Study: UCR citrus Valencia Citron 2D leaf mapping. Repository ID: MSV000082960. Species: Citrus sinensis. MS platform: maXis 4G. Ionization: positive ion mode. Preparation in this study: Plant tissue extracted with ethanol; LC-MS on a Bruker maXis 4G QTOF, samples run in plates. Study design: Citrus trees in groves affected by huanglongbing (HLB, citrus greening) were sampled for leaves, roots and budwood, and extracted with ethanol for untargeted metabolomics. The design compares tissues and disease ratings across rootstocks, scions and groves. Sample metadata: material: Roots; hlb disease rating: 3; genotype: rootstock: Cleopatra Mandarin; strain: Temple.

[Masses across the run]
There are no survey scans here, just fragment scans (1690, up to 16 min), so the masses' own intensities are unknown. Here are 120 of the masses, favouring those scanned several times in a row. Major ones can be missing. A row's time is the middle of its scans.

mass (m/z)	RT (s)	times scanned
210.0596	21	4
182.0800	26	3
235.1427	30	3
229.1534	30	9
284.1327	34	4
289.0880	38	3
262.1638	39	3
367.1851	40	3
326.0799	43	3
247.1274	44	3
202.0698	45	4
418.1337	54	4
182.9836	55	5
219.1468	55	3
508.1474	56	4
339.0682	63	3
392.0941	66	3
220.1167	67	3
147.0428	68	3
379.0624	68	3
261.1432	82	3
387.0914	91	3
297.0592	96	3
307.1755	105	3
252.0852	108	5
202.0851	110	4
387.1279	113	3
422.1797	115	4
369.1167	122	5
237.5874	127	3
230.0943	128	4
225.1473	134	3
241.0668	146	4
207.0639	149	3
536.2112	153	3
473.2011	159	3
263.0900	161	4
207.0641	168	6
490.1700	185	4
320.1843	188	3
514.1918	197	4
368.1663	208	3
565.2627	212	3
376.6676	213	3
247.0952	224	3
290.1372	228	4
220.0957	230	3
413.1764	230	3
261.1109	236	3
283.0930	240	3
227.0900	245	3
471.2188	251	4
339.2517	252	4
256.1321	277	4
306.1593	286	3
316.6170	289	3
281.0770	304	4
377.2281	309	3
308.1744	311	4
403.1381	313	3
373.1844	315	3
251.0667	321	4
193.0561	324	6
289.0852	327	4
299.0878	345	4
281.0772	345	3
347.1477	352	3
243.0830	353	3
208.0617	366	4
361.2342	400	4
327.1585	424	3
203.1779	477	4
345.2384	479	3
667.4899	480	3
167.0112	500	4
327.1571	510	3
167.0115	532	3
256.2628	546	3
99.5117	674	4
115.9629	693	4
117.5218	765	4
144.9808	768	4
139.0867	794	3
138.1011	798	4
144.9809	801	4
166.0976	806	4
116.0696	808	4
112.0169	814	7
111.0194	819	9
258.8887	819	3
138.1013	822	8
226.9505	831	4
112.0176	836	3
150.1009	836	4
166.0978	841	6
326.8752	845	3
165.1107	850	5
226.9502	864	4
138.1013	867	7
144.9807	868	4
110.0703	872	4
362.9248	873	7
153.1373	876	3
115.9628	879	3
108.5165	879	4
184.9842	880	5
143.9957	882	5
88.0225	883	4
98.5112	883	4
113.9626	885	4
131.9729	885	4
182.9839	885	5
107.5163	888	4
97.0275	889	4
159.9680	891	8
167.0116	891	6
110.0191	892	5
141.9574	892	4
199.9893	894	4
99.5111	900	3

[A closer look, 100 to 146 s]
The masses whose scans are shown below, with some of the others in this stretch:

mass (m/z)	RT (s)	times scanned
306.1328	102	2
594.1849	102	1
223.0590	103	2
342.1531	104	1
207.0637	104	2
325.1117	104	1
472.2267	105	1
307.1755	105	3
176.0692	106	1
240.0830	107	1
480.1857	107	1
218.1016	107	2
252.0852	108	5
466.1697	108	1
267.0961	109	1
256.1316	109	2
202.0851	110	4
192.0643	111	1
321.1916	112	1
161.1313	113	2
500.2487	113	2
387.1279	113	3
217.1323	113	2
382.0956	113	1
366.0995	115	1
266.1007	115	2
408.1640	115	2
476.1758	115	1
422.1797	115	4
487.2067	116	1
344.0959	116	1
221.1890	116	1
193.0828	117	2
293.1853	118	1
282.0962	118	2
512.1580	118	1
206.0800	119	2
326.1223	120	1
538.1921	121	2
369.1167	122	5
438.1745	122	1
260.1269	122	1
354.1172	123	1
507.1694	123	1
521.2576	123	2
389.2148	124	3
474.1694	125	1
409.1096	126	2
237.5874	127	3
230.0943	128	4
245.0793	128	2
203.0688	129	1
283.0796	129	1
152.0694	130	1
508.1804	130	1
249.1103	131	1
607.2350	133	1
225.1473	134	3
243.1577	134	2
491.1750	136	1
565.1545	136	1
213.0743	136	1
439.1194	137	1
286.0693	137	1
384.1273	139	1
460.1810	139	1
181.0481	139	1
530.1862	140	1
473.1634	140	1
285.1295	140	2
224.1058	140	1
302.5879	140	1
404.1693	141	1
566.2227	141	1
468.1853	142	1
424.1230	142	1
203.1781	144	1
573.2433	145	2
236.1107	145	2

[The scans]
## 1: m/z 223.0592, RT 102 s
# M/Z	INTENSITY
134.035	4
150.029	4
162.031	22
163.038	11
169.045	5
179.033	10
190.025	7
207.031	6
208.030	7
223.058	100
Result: Composition C11H11O5+; not identified further.

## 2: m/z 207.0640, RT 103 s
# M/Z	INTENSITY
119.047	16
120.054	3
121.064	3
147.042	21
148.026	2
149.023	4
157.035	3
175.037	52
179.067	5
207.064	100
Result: [M+H-H2O]+ of C11H12O5; best candidate, uncertain: Sinapic acid, COc1cc(C=CC(=O)O)cc(OC)c1O. A better scan would help confirm this.
Peak assignments:
- 121.064 C8H9O+
- 147.042 C9H7O2+
- 149.023 C8H5O3+
- 175.037 C10H7O3+
- 207.064 C11H11O4+ precursor
Ranked candidates for C11H12O5 [M+H-H2O]+:
- Sinapic acid, COc1cc(C=CC(=O)O)cc(OC)c1O (55%)
- something else (45%)

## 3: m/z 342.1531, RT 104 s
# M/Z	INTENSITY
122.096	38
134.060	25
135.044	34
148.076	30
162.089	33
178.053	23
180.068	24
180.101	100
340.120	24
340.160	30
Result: Best ion formula, uncertain: C16H24NO7+.

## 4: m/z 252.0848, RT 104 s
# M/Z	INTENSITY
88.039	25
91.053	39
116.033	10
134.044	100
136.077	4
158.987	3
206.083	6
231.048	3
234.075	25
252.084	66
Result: Tentative: Phenylacetylaspartic acid (C12H13NO5, [M+H]+), OC(=O)CC(NC(=O)Cc1ccccc1)C(=O)O, or a close isomer.
Peak assignments:
- 88.039 C3H6NO2+
- 91.053 C7H7+
- 116.033 C4H6NO3+
- 134.044 C4H8NO4+
- 234.075 C12H12NO4+
- 252.084 C12H14NO5+ precursor

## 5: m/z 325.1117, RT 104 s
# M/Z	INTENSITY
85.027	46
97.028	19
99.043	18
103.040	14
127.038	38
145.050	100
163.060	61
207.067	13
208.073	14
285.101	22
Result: Composition C12H21O10+; not identified further.

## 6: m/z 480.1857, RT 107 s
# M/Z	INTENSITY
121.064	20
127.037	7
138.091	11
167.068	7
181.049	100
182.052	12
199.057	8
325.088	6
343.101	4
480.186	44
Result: Ion C23H30NO10+, likely [M+H]+ of C23H29NO10; structure open. Likely class: Tannins.
Peak assignments:
- 121.064 C8H9O+
- 127.037 C6H7O3+
- 138.091 C8H12NO+
- 167.068 C9H11O3+
- 181.049 C9H9O4+
- 325.088 C15H17O8+
- 343.101 C15H19O9+
Ranked candidates for C23H29NO10 [M+H]+:
- COc1cc(C(=O)OCC2OC(Oc3ccc(CCN)cc3)C(O)C(O)C2O)cc(OC)c1O (in silico) (22%)
- something else (78%)

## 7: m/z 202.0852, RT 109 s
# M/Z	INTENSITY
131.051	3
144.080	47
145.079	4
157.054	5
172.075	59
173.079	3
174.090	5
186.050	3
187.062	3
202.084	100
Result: Composition C12H12NO2+; not identified further.
Peak assignments:
- 144.080 C10H10N+
- 172.075 C11H10NO+
- 174.090 C11H12NO+
- 202.084 C12H12NO2+ precursor

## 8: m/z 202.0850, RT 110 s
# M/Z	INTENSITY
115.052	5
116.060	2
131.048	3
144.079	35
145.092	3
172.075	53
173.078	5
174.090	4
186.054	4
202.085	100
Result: Composition C12H12NO2+; not identified further.
Peak assignments:
- 131.048 C9H7O+
- 144.079 C10H10N+
- 172.075 C11H10NO+
- 174.090 C11H12NO+
- 186.054 C11H8NO2+
- 202.085 C12H12NO2+ precursor

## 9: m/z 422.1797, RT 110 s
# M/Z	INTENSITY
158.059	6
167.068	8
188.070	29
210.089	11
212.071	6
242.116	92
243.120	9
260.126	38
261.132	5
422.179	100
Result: Ion C21H28NO8+, likely [M+H]+ of C21H27NO8; structure open.
Peak assignments:
- 158.059 C10H8NO+
- 167.068 C9H11O3+
- 188.070 C11H10NO2+
- 210.089 C14H12NO+
- 242.116 C15H16NO2+
- 260.126 C15H18NO3+
- 422.179 C21H28NO8+ precursor
Ranked candidates for C21H27NO8 [M+H]+:
- COc1c2c(nc3ccccc13)OC(C)(C)C(OC1OC(CO)C(O)C(O)C1O)C2 (in silico) (12%)
- something else (88%)

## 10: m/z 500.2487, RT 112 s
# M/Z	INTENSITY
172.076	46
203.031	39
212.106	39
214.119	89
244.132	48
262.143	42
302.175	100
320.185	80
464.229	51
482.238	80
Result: Ion C24H38NO10+, likely [M+H]+ of C24H37NO10; structure open.
Peak assignments:
- 172.076 C11H10NO+
- 212.106 C14H14NO+
- 244.132 C15H18NO2+
- 262.143 C15H20NO3+
- 320.185 C18H26NO4+

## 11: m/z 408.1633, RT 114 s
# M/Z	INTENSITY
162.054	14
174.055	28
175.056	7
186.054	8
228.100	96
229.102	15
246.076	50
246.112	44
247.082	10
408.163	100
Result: Ion C20H26NO8+, likely [M+H]+ of C20H25NO8; structure open.
Peak assignments:
- 162.054 C9H8NO2+
- 186.054 C11H8NO2+
- 228.100 C14H14NO2+
- 246.076 C13H12NO4+
- 246.112 C14H16NO3+
- 408.163 C20H26NO8+ precursor

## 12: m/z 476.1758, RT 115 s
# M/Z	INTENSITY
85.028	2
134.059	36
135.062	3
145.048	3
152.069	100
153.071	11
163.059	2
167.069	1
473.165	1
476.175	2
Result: Composition C20H30NO12+; not identified further.
Peak assignments:
- 134.059 C8H8NO+
- 152.069 C8H10NO2+
- 476.175 C20H30NO12+ precursor

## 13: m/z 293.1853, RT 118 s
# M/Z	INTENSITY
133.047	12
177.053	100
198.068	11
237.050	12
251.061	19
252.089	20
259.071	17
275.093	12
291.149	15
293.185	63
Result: Composition C16H25N2O3+; not identified further. A better scan would help confirm this.

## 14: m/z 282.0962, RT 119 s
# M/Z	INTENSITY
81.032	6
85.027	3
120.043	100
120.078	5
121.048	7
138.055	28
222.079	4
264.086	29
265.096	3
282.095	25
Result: Composition C13H16NO6+; not identified further.
Peak assignments:
- 81.032 C5H5O+
- 120.043 C7H6NO+
- 138.055 C7H8NO2+
- 264.086 C13H14NO5+
- 282.095 C13H16NO6+ precursor

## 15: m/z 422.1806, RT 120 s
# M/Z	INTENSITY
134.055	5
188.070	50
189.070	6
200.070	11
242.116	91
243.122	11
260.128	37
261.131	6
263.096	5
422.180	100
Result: Ion C21H28NO8+, likely [M+H]+ of C21H27NO8; structure open. Likely class: Quinolines and derivatives.
Peak assignments:
- 188.070 C11H10NO2+
- 189.070 C15H9+
- 200.070 C12H10NO2+
- 242.116 C15H16NO2+
- 422.180 C21H28NO8+ precursor

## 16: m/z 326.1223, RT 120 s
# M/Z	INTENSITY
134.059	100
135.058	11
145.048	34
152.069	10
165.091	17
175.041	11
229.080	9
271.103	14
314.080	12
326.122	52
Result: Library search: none. No confident formula.

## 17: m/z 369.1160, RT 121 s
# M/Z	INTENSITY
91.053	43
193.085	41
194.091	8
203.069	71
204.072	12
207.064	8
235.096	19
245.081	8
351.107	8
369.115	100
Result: Composition C17H21O9+; not identified further.
Peak assignments:
- 91.053 C7H7+
- 193.085 C11H13O3+
- 203.069 C12H11O3+
- 207.064 C11H11O4+
- 235.096 C13H15O4+
- 369.115 C17H21O9+ precursor

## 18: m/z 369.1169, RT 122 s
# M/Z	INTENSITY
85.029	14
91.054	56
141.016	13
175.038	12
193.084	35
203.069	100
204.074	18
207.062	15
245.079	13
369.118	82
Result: Composition C17H21O9+; not identified further.
Peak assignments:
- 85.029 C4H5O2+
- 91.054 C7H7+
- 175.038 C10H7O3+
- 193.084 C11H13O3+
- 203.069 C12H11O3+
- 245.079 C14H13O4+
- 369.118 C17H21O9+ precursor

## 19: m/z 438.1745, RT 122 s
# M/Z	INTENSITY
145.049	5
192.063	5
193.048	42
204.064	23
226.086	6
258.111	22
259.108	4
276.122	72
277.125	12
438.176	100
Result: Ion C21H28NO9+, likely [M+H]+ of C21H27NO9; structure open.
Peak assignments:
- 145.049 C6H9O4+
- 192.063 C10H10NO3+
- 193.048 C10H9O4+
- 204.064 C11H10NO3+
- 226.086 C14H12NO2+
- 258.111 C15H16NO3+
- 276.122 C15H18NO4+
- 438.176 C21H28NO9+ precursor

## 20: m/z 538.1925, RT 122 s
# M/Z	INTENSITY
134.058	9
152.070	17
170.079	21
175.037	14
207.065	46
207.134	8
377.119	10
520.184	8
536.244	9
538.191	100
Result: Formula only (level 4): C24H24FN9O5, [M+H]+.
Peak assignments:
- 377.119 C18H15N7O3+•
- 520.184 C24H23FN9O4+
- 538.191 C24H25FN9O5+ precursor

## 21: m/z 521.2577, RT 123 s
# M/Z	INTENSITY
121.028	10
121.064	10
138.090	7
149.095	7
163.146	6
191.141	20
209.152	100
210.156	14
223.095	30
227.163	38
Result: Ion C24H41O12+, likely [M+H]+ of C24H40O12; structure open. Likely class: Fatty Acyls.
Peak assignments:
- 121.028 C7H5O2+
- 121.064 C8H9O+
- 149.095 C10H13O+
- 191.141 C13H19O+
- 209.152 C13H21O2+
- 223.095 C12H15O4+
- 227.163 C13H23O3+

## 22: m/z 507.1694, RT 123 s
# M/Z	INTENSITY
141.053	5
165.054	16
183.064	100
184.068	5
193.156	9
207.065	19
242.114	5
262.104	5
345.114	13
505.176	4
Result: Ion C21H31O14+, likely [M+H]+ of C21H30O14; structure open. Likely class: Organooxygen compounds.
Peak assignments:
- 141.053 C7H9O3+
- 165.054 C9H9O3+
- 183.064 C9H11O4+
- 207.065 C11H11O4+
- 345.114 C15H21O9+

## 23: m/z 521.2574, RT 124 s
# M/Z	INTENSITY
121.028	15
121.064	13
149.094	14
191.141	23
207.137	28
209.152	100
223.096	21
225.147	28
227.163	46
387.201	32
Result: Ion C24H41O12+, likely [M+H]+ of C24H40O12; structure open.
Peak assignments:
- 121.028 C7H5O2+
- 121.064 C8H9O+
- 149.094 C10H13O+
- 191.141 C13H19O+
- 207.137 C13H19O2+
- 209.152 C13H21O2+
- 223.096 C12H15O4+
- 225.147 C13H21O3+
- 227.163 C13H23O3+
- 387.201 C19H31O8+

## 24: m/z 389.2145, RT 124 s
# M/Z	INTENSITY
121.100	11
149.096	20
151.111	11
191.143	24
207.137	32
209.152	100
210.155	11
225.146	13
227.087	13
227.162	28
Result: Ion C19H33O8+, likely [M+H]+ of C19H32O8; structure open.
Peak assignments:
- 121.100 C9H13+
- 149.096 C10H13O+
- 151.111 C10H15O+
- 191.143 C13H19O+
- 207.137 C13H19O2+
- 209.152 C13H21O2+
- 225.146 C13H21O3+
- 227.162 C13H23O3+

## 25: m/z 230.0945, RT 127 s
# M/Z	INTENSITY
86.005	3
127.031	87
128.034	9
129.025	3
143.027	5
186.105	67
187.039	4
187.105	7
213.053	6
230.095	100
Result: Composition C9H16N3O2S+; not identified further. Likely class: Carboxylic acids and derivatives.
Peak assignments:
- 127.031 C5H7N2S+
- 143.027 C5H7N2OS+
- 186.105 C8H16N3S+
- 230.095 C9H16N3O2S+ precursor

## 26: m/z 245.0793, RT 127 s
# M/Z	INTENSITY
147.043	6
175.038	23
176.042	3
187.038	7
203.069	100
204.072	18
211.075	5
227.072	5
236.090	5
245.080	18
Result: Composition C14H13O4+; not identified further. Possibly formed in the source.
Peak assignments:
- 147.043 C9H7O2+
- 175.038 C10H7O3+
- 187.038 C11H7O3+
- 203.069 C12H11O3+
- 245.080 C14H13O4+ precursor

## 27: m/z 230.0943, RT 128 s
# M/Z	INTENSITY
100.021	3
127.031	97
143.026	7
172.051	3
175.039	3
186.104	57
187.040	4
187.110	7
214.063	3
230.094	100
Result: Composition C9H16N3O2S+; not identified further.
Peak assignments:
- 127.031 C5H7N2S+
- 143.026 C5H7N2OS+
- 186.104 C8H16N3S+
- 230.094 C9H16N3O2S+ precursor

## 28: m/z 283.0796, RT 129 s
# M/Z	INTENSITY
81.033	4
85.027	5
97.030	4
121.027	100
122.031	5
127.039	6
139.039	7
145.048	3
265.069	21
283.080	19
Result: Composition C13H15O7+; not identified further.
Peak assignments:
- 121.027 C7H5O2+
- 127.039 C6H7O3+
- 265.069 C13H13O6+
- 283.080 C13H15O7+ precursor

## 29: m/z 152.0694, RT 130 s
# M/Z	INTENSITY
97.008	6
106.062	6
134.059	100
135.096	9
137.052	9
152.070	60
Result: Ion C8H10NO2+, likely [M+H]+ of C8H9NO2; structure open.
Peak assignments:
- 134.059 C8H8NO+
- 152.070 C8H10NO2+ precursor
Ranked candidates for C8H9NO2 [M+H]+:
- N-Methylanthranilic Acid, CNc1ccccc1C(=O)O (37%)
- 2-Amino-3-methylbenzoic acid, Cc1cccc(C(=O)O)c1N (3%)
- 4-Aminophenylacetic acid, Nc1ccc(CC(=O)O)cc1 (3%)
- something else (57%)

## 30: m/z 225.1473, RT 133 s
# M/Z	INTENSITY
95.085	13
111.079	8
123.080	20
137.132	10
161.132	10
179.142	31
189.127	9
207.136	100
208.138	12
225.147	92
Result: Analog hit: Loliolide | CC1(C)CC(O)CC2(C)OC(=O)C=C12 | [M+H]+ | delta +28.0313 | +C2H4. Ion C13H21O3+, neutral C13H20O3. The formula is firmer than the structure.
Peak assignments:
- 95.085 C7H11+
- 111.079 C7H11O+
- 123.080 C8H11O+
- 137.132 C10H17+
- 161.132 C12H17+
- 179.142 C12H19O+
- 189.127 C13H17O+
- 207.136 C13H19O2+
- 225.147 C13H21O3+ precursor

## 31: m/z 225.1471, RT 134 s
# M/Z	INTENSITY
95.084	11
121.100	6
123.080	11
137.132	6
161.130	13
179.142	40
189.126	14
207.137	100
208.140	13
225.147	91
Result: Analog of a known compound (CC(C(=O)O)=C1CCC2(C)CCC(O)C(C)C2C1=O); mass difference -42.0106, -C2H2O. Ion C13H21O3+, neutral C13H20O3. The formula is firmer than the structure.
Peak assignments:
- 95.084 C7H11+
- 121.100 C9H13+
- 123.080 C8H11O+
- 179.142 C12H19O+
- 189.126 C13H17O+
- 207.137 C13H19O2+
- 225.147 C13H21O3+ precursor

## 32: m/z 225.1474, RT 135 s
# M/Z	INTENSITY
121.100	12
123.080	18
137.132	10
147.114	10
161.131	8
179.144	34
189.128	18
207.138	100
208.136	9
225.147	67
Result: Ion C13H21O3+, likely [M+H]+ of C13H20O3; structure open.
Peak assignments:
- 121.100 C9H13+
- 123.080 C8H11O+
- 137.132 C10H17+
- 161.131 C12H17+
- 207.138 C13H19O2+
- 225.147 C13H21O3+ precursor

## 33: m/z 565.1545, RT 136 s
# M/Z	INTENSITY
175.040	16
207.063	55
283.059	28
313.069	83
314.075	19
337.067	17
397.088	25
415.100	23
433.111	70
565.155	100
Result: [M+H]+ of C26H28O14; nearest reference O=c1c(-c2ccc(O)cc2)coc2c(C3OC(CO)C(O)C(OC4OCC(O)C(O)C4O)C3O)c(O)cc(O)c12, or a close isomer. Alternative with the same formula: Isovitexin 2''-O-arabinoside (O=c1cc(-c2ccc(O)cc2)oc2cc(O)c(C3OC(CO)C(O)C(O)C3OC3OCC(O)C(O)C3O)c(O)c12).
Peak assignments:
- 283.059 C16H11O5+
- 313.069 C17H13O6+
- 337.067 C19H13O6+
- 397.088 C21H17O8+
- 415.100 C21H19O9+
- 433.111 C21H21O10+
- 565.155 C26H29O14+ precursor

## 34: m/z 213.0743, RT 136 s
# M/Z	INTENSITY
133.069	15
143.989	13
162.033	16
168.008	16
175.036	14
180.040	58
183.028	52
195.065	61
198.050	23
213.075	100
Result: Ion C10H13O5+, likely [M+H]+ of C10H12O5; structure open.

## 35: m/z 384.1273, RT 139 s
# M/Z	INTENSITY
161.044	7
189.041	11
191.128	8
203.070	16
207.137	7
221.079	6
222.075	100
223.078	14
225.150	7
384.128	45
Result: Ion C17H22NO9+, likely [M+H]+ of C17H21NO9; structure open.
Peak assignments:
- 189.041 C10H7NO3+•
- 203.070 C12H11O3+
- 207.137 C13H19O2+
- 221.079 C12H13O4+
- 222.075 C11H12NO4+
- 384.128 C17H22NO9+ precursor

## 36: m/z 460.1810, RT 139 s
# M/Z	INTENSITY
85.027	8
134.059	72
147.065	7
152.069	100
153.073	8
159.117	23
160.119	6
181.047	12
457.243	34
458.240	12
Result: Ion C20H30NO11+, likely [M+H]+ of C20H29NO11; structure open.
Peak assignments:
- 134.059 C8H8NO+
- 147.065 C6H11O4+
- 152.069 C8H10NO2+
- 181.047 C9H9O4+

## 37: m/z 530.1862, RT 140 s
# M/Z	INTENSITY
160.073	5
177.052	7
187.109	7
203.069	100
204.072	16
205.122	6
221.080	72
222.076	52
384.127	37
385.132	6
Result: Best ion formula, uncertain: C23H32NO13+.
Peak assignments:
- 177.052 C10H9O3+
- 203.069 C12H11O3+
- 205.122 C13H17O2+
- 221.080 C12H13O4+
- 384.127 C17H22NO9+

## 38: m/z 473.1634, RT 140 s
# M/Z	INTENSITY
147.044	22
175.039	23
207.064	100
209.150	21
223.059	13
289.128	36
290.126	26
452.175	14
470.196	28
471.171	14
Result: Best ion formula, uncertain: C21H29O12+. A better scan would help confirm this.

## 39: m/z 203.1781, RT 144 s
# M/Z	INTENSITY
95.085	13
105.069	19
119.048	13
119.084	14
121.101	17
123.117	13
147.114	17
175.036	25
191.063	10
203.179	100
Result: Composition C15H23+; not identified further.

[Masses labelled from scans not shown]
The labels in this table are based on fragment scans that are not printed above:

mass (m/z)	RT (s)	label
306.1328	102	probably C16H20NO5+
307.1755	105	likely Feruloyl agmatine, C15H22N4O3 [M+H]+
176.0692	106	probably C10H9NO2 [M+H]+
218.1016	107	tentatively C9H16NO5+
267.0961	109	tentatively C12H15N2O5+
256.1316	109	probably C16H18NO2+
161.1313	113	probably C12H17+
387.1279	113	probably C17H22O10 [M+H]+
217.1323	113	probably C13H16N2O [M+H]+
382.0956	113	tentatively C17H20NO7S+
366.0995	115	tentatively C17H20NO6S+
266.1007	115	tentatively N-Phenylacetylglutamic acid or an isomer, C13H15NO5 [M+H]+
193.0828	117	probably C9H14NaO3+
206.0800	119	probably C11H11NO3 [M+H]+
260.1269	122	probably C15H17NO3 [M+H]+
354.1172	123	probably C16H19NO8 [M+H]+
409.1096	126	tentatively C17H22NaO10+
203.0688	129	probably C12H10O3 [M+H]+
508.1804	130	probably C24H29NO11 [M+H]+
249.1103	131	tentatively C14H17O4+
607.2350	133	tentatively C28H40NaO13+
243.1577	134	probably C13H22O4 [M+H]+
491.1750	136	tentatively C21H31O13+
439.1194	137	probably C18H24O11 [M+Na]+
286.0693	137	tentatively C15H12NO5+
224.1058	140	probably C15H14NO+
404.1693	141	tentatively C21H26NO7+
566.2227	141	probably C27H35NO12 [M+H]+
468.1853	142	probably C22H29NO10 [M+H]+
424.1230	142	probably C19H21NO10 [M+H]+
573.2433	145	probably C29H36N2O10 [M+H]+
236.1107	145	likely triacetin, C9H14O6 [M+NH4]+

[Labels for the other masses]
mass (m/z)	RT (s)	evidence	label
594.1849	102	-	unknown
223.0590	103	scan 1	probably C11H11O5+
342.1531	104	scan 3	tentatively C16H24NO7+
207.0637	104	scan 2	tentatively Sinapic acid, C11H12O5 [M+H-H2O]+
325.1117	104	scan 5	probably C12H21O10+
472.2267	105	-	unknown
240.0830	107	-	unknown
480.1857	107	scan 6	probably C23H29NO10 [M+H]+
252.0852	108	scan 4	tentatively Phenylacetylaspartic acid or an isomer, C12H13NO5 [M+H]+
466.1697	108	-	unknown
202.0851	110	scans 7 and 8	C12H12NO2+
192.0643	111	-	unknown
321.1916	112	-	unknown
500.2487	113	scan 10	probably C24H37NO10 [M+H]+
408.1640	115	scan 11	probably C20H25NO8 [M+H]+
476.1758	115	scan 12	C20H30NO12+
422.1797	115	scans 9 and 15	probably C21H27NO8 [M+H]+
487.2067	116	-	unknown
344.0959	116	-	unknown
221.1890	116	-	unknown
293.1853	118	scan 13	probably C16H25N2O3+
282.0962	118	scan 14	C13H16NO6+
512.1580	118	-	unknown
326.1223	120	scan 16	unknown
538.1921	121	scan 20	probably C24H24FN9O5 [M+H]+
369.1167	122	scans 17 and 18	C17H21O9+
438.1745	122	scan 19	probably C21H27NO9 [M+H]+
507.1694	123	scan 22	probably C21H30O14 [M+H]+
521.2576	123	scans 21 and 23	probably C24H40O12 [M+H]+
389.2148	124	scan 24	probably C19H32O8 [M+H]+
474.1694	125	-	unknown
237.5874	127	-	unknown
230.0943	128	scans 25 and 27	C9H16N3O2S+
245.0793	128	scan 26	C14H13O4+
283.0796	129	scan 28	C13H15O7+
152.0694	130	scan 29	probably C8H9NO2 [M+H]+
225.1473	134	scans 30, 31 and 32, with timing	probably [M+H-H2O]+ of the molecule that gives 243.1577 (C13H22O4)
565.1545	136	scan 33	tentatively O=c1c(-c2ccc(O)cc2)coc2c(C3OC(CO)C(O)C(OC4OCC(O)C(O)C4O)C3O)c(O)cc(O)c12 or an isomer, C26H28O14 [M+H]+
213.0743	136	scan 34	probably C10H12O5 [M+H]+
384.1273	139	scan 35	probably C17H21NO9 [M+H]+
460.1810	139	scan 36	probably C20H29NO11 [M+H]+
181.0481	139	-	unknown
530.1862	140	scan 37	tentatively C23H32NO13+
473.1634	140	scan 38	tentatively C21H29O12+
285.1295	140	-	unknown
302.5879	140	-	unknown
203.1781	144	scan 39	probably C15H23+

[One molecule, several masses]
- At 134 s, 2 masses probably come from one molecule, C13H22O4: 243.1577 [M+H]+ and 225.1473 [M+H-H2O]+.